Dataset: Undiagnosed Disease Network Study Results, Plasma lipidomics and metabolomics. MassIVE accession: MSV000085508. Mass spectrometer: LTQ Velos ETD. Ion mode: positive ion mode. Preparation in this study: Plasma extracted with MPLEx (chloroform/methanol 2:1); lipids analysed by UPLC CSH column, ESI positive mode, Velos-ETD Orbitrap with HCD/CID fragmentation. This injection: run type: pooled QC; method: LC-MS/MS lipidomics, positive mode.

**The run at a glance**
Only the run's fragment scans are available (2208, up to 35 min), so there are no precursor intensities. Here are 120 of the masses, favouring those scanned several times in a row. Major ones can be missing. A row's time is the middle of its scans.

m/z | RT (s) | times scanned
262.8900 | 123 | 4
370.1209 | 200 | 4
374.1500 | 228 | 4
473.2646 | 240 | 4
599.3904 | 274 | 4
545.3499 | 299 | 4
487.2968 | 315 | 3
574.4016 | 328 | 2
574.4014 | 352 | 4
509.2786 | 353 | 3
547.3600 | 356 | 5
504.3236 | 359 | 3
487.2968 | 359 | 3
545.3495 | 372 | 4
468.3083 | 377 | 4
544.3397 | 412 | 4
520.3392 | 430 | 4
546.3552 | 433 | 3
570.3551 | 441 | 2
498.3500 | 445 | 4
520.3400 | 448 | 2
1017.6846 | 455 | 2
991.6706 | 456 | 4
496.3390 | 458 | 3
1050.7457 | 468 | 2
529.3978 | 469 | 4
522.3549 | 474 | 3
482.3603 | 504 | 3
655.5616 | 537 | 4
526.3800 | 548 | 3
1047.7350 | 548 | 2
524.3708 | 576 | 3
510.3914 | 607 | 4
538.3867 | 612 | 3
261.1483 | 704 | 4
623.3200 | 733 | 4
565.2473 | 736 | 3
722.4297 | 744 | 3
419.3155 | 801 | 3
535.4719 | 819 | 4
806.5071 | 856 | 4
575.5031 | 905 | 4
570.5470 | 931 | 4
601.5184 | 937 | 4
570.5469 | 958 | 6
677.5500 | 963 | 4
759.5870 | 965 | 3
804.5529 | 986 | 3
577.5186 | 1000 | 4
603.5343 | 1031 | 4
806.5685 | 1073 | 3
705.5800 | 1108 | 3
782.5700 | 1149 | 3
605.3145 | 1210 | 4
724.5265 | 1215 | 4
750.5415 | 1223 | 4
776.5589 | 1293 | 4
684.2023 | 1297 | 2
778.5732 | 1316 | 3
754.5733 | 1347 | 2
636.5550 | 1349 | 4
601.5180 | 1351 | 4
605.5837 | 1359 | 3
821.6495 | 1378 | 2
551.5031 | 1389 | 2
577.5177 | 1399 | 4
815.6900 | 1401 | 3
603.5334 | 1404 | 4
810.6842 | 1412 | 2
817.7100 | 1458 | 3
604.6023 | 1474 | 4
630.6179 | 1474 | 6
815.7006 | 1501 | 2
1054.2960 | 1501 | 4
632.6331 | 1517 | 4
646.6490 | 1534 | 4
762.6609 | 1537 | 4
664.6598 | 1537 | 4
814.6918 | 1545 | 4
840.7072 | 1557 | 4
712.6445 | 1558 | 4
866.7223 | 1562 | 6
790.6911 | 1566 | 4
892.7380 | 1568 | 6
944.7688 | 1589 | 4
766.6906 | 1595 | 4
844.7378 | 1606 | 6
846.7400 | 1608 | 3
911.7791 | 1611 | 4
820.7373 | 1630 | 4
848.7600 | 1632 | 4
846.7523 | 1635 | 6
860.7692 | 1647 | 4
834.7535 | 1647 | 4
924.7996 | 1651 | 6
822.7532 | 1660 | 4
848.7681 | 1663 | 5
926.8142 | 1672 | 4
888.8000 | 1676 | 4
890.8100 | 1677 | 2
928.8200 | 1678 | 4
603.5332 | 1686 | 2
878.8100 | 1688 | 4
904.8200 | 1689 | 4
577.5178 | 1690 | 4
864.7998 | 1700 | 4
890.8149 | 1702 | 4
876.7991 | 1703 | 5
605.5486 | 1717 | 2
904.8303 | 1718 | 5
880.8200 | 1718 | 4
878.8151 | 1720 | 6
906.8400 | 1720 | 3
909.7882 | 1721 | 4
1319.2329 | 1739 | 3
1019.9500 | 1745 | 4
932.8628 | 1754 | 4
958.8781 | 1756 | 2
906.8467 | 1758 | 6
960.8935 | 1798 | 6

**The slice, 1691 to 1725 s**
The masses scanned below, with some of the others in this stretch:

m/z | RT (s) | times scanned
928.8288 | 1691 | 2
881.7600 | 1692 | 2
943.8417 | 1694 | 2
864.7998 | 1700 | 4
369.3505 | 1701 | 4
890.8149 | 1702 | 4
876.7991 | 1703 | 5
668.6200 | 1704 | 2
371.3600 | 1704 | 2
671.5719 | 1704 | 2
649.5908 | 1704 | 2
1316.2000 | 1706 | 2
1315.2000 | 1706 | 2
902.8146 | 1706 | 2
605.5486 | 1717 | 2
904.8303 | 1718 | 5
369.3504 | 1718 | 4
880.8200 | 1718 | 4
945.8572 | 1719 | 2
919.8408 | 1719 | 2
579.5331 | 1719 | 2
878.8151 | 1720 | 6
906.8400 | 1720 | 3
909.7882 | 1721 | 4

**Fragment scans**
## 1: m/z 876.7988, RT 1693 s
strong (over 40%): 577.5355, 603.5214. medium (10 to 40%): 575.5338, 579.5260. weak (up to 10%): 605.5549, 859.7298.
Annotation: Ion formula probably C55H106NO6+.

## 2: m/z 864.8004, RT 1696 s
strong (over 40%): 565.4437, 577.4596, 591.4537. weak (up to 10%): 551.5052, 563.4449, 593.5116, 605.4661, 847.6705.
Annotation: Ion formula probably C54H106NO6+. This scan alone may not settle the call. Much of the strong signal is not assigned to this ion.

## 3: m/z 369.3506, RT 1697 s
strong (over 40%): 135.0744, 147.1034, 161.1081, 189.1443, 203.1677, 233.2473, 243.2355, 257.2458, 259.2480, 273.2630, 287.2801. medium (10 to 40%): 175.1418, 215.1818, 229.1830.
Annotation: Ion formula C27H45+; adduct and structure open. This scan alone may not settle the call. Much of the strong signal is not assigned to this ion.

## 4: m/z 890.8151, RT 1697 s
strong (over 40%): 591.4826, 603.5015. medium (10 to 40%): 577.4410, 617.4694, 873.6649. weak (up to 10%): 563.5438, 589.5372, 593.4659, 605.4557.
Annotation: Ion formula probably C56H108NO6+. This scan alone may not settle the call.

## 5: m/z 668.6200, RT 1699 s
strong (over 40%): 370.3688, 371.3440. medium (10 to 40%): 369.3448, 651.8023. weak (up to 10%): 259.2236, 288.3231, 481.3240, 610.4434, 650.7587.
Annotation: Ion formula probably C41H82NO5+. This scan alone may not settle the call.

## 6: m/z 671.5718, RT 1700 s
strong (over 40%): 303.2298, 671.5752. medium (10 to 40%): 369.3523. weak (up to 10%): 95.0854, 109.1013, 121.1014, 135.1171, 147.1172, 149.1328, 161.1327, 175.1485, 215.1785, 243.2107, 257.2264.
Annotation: Level 3: C45H76O2 | [M+Na]+ | CE 18:2 or isomer.
Peak assignments:
  121.1014 C9H13+
  161.1327 C12H17+
  303.2298 C18H32NaO2+
  369.3523 C27H45+
  671.5752 precursor

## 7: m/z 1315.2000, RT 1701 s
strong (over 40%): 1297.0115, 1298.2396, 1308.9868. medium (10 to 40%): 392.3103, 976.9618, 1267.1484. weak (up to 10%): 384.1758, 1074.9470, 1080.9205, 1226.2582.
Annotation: Ion formula C90H156NO4+; adduct and structure open. Another ion of the same compound would help confirm this. Much of the strong signal is not assigned to this ion.

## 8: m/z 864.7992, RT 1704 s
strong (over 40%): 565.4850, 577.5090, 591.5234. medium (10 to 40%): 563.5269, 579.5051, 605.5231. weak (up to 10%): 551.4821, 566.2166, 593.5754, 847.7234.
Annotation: Ion formula C54H106NO6+; adduct and structure open. Likely class: Glycerolipids.
Peak assignments:
  565.4850 C35H65O5+
  577.5090 C36H67NO4+•
  591.5234 C37H69NO4+•

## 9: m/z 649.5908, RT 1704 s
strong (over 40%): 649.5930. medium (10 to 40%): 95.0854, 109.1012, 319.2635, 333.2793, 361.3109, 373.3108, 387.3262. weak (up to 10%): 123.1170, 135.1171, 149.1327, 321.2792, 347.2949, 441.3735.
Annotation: Elutes with scan 6, and the two masses fit one molecule, C45H76O2, as [M+Na]+ there and [M+H]+ here. That would make the ion C45H77O2+.
Peak assignments:
  95.0854 C7H11+
  109.1012 C8H13+
  123.1170 C9H15+
  135.1171 C10H15+
  149.1327 C11H17+
  319.2635 C21H35O2+
  321.2792 C21H37O2+
  333.2793 C22H37O2+
  347.2949 C23H39O2+
  361.3109 C24H41O2+
  373.3108 C25H41O2+
  387.3262 C26H43O2+
  441.3735 C30H49O2+
  649.5930 precursor

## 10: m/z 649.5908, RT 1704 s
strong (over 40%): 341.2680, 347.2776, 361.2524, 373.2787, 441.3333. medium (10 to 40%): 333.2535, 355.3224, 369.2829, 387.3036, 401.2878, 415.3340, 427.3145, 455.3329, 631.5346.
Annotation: Comes out with scan 6, and together they fit one molecule, C45H76O2, as [M+Na]+ there and [M+H]+ here. That would make the ion C45H77O2+.

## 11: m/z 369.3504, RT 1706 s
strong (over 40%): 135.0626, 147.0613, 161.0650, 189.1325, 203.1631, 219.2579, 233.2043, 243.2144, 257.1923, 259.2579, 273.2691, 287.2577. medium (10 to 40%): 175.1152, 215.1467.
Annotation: Ion formula C27H45+; adduct and structure open. This scan alone may not settle the call. Much of the strong signal is not assigned to this ion.

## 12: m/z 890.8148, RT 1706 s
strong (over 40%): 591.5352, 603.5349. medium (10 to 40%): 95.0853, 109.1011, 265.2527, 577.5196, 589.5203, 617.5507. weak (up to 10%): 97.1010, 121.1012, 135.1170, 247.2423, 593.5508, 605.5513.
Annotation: [M+NH4]+ of TG 53:2, C56H104O6 (rule-based lipid annotation).
Peak assignments:
  95.0853 C7H11+
  97.1010 C7H13+
  109.1011 C8H13+
  121.1012 C9H13+
  135.1170 C10H15+
  247.2423 C18H31+
  265.2527 C18H33O+
  577.5196 C37H69O4+
  589.5203 C38H69O4+
  591.5352 C38H71O4+
  593.5508 C38H73O4+
  603.5349 C39H71O4+
  605.5513 C39H73O4+
  617.5507 C40H73O4+

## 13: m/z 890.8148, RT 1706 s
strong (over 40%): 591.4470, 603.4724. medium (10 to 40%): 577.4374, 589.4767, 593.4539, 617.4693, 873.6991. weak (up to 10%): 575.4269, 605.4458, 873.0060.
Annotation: Ion formula probably C56H108NO6+. This scan alone may not settle the call. Much of the strong signal is not assigned to this ion.

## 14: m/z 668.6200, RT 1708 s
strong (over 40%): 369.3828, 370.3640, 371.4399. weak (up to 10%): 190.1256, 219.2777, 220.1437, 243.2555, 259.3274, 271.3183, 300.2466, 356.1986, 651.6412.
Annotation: Ion formula probably C41H82NO5+. This scan alone may not settle the call.

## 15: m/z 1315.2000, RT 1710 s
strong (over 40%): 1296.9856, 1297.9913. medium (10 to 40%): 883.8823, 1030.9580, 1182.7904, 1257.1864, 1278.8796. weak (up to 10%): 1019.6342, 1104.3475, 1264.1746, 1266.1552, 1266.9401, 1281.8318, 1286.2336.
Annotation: Ion formula C90H156NO4+; adduct and structure open. Another ion of the same compound would help confirm this. Much of the strong signal is not assigned to this ion.

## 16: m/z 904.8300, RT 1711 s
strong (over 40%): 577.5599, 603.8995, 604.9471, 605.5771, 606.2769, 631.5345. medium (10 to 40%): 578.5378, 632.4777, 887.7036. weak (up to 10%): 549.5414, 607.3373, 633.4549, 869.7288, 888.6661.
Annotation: Ion formula probably C57H110NO6+. Much of the strong signal is not assigned to this ion.

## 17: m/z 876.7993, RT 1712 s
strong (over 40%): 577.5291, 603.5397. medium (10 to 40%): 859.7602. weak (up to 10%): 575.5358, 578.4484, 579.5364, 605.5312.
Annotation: Ion formula C55H106NO6+; adduct and structure open. This scan alone may not settle the call.

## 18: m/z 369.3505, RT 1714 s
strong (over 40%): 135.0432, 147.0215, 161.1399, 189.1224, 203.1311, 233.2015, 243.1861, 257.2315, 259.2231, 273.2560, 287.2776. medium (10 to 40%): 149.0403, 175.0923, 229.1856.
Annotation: Ion formula C27H45+; adduct and structure open. This scan alone may not settle the call. Much of the strong signal is not assigned to this ion.

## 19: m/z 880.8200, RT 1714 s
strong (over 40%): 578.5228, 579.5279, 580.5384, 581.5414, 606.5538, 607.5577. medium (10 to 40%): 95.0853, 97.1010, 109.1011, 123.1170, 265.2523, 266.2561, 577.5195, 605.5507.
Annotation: Ion formula probably C55H108NO6+. The selected precursor is its M+2 isotope peak.

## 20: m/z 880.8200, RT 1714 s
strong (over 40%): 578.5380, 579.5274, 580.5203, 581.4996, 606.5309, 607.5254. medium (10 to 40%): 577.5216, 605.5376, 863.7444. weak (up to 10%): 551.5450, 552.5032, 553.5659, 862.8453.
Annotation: Ion formula probably C55H108NO6+. The selected precursor is its M+2 isotope peak.

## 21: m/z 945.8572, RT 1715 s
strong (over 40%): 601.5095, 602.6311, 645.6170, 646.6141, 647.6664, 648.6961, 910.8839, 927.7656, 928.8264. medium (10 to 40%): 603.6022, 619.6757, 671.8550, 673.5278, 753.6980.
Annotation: Ion formula C59H113N2O6+; adduct and structure open. Another ion of the same compound would help confirm this.

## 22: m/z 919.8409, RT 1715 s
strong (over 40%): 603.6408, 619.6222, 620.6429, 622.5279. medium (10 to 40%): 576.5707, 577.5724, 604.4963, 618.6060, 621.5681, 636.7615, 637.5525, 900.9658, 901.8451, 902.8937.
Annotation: Ion formula probably C57H111N2O6+. Another ion of the same compound would help confirm this.

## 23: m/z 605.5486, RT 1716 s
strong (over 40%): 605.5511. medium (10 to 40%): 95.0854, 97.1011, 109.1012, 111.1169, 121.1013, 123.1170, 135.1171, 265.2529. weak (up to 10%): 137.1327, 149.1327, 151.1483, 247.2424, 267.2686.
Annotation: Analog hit: DG 34:1 | [M+H-H2O]+ | delta +28.0313 | +C2H4. That gives C39H73O4+. Treat the relationship as a lead only.
Peak assignments:
  95.0854 C7H11+
  97.1011 C7H13+
  109.1012 C8H13+
  111.1169 C8H15+
  121.1013 C9H13+
  123.1170 C9H15+
  135.1171 C10H15+
  137.1327 C10H17+
  149.1327 C11H17+
  151.1483 C11H19+
  247.2424 C18H31+
  265.2529 C18H33O+
  267.2686 C18H35O+
  605.5511 precursor

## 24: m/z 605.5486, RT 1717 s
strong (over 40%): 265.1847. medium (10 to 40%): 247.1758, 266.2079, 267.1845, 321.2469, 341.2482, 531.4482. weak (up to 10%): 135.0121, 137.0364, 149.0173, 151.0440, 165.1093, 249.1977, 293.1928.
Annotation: Ion formula C39H73O4+; adduct and structure open. This scan alone may not settle the call. Much of the strong signal is not assigned to this ion.

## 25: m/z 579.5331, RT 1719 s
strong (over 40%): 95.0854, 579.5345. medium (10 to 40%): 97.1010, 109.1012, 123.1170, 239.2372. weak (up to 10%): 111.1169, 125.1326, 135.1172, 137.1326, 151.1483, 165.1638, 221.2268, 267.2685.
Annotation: Ion formula probably C37H71O4+.
Peak assignments:
  95.0854 C7H11+
  97.1010 C7H13+
  109.1012 C8H13+
  111.1169 C8H15+
  123.1170 C9H15+
  125.1326 C9H17+
  135.1172 C10H15+
  137.1326 C10H17+
  151.1483 C11H19+
  165.1638 C12H21+
  221.2268 C16H29+
  239.2372 C16H31O+
  267.2685 C18H35O+
  579.5345 precursor

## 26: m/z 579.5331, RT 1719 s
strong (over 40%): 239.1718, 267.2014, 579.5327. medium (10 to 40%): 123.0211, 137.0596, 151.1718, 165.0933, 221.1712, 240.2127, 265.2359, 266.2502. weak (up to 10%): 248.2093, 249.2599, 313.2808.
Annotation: Ion formula C37H71O4+; adduct and structure open. This scan alone may not settle the call. Much of the strong signal is not assigned to this ion.

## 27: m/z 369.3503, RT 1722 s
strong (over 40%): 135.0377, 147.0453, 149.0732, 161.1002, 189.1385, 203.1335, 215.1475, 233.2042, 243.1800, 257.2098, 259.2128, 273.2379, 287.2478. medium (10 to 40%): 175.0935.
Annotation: Ion formula C27H45+; adduct and structure open. This scan alone may not settle the call. Much of the strong signal is not assigned to this ion.

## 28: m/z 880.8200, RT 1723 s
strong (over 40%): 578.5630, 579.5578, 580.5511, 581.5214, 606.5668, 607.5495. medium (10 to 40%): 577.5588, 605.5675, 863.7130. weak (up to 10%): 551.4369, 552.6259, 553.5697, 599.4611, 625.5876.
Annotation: Ion formula probably C55H108NO6+. The selected precursor is its M+2 isotope peak.

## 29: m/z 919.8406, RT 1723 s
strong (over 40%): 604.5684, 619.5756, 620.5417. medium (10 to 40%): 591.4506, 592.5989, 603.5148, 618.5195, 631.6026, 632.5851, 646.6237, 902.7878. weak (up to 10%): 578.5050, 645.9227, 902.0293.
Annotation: Ion formula probably C57H111N2O6+. Another ion of the same compound would help confirm this.

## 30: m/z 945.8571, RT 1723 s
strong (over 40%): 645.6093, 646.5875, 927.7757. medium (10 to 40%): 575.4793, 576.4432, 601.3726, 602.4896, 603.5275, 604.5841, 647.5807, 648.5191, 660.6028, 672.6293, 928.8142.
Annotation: Ion formula probably C59H113N2O6+. Another ion of the same compound would help confirm this.

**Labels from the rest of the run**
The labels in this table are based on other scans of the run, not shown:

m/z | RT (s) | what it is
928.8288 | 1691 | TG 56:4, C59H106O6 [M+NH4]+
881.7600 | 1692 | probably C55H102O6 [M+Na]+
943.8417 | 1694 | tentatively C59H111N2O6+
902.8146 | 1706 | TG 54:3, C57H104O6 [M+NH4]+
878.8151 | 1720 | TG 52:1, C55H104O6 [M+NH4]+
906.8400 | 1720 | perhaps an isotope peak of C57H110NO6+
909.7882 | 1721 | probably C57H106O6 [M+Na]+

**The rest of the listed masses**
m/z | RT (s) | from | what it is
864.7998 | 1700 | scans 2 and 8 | tentatively C54H106NO6+ (the spectrum may be mixed)
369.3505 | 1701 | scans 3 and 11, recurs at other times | probably C27H45+ (the spectrum may be mixed) (perhaps background, or a peak's tail)
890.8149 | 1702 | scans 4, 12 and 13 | TG 53:2, C56H104O6 [M+NH4]+
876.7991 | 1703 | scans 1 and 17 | tentatively C55H106NO6+
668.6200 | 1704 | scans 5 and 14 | tentatively C41H82NO5+
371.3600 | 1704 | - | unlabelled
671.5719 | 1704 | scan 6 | tentatively CE 18:2 or an isomer, C45H76O2 [M+Na]+
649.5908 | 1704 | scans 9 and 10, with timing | probably [M+H]+ of the molecule that gives 671.5719 (tentatively CE 18:2 or an isomer)
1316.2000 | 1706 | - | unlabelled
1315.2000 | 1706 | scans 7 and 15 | probably C90H156NO4+ (the spectrum may be mixed)
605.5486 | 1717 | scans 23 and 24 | C39H73O4+
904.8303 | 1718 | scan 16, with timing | probably [M+NH4]+ of the molecule that gives 909.7882 (C57H106O6)
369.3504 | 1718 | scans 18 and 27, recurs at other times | probably C27H45+ (the spectrum may be mixed) (perhaps background, or a peak's tail)
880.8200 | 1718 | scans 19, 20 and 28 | perhaps an isotope peak of C55H108NO6+
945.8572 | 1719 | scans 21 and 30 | probably C59H113N2O6+
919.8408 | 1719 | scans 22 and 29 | tentatively C57H111N2O6+
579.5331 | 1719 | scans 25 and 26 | tentatively C37H71O4+

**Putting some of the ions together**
- At 1704 s, 2 masses probably come from one molecule, tentatively CE 18:2 or an isomer (C45H76O2): 671.5719 [M+Na]+ and 649.5908 [M+H]+.
- At 1721 s, 2 masses probably come from one molecule, C57H106O6: 909.7882 [M+Na]+ and 904.8303 [M+NH4]+.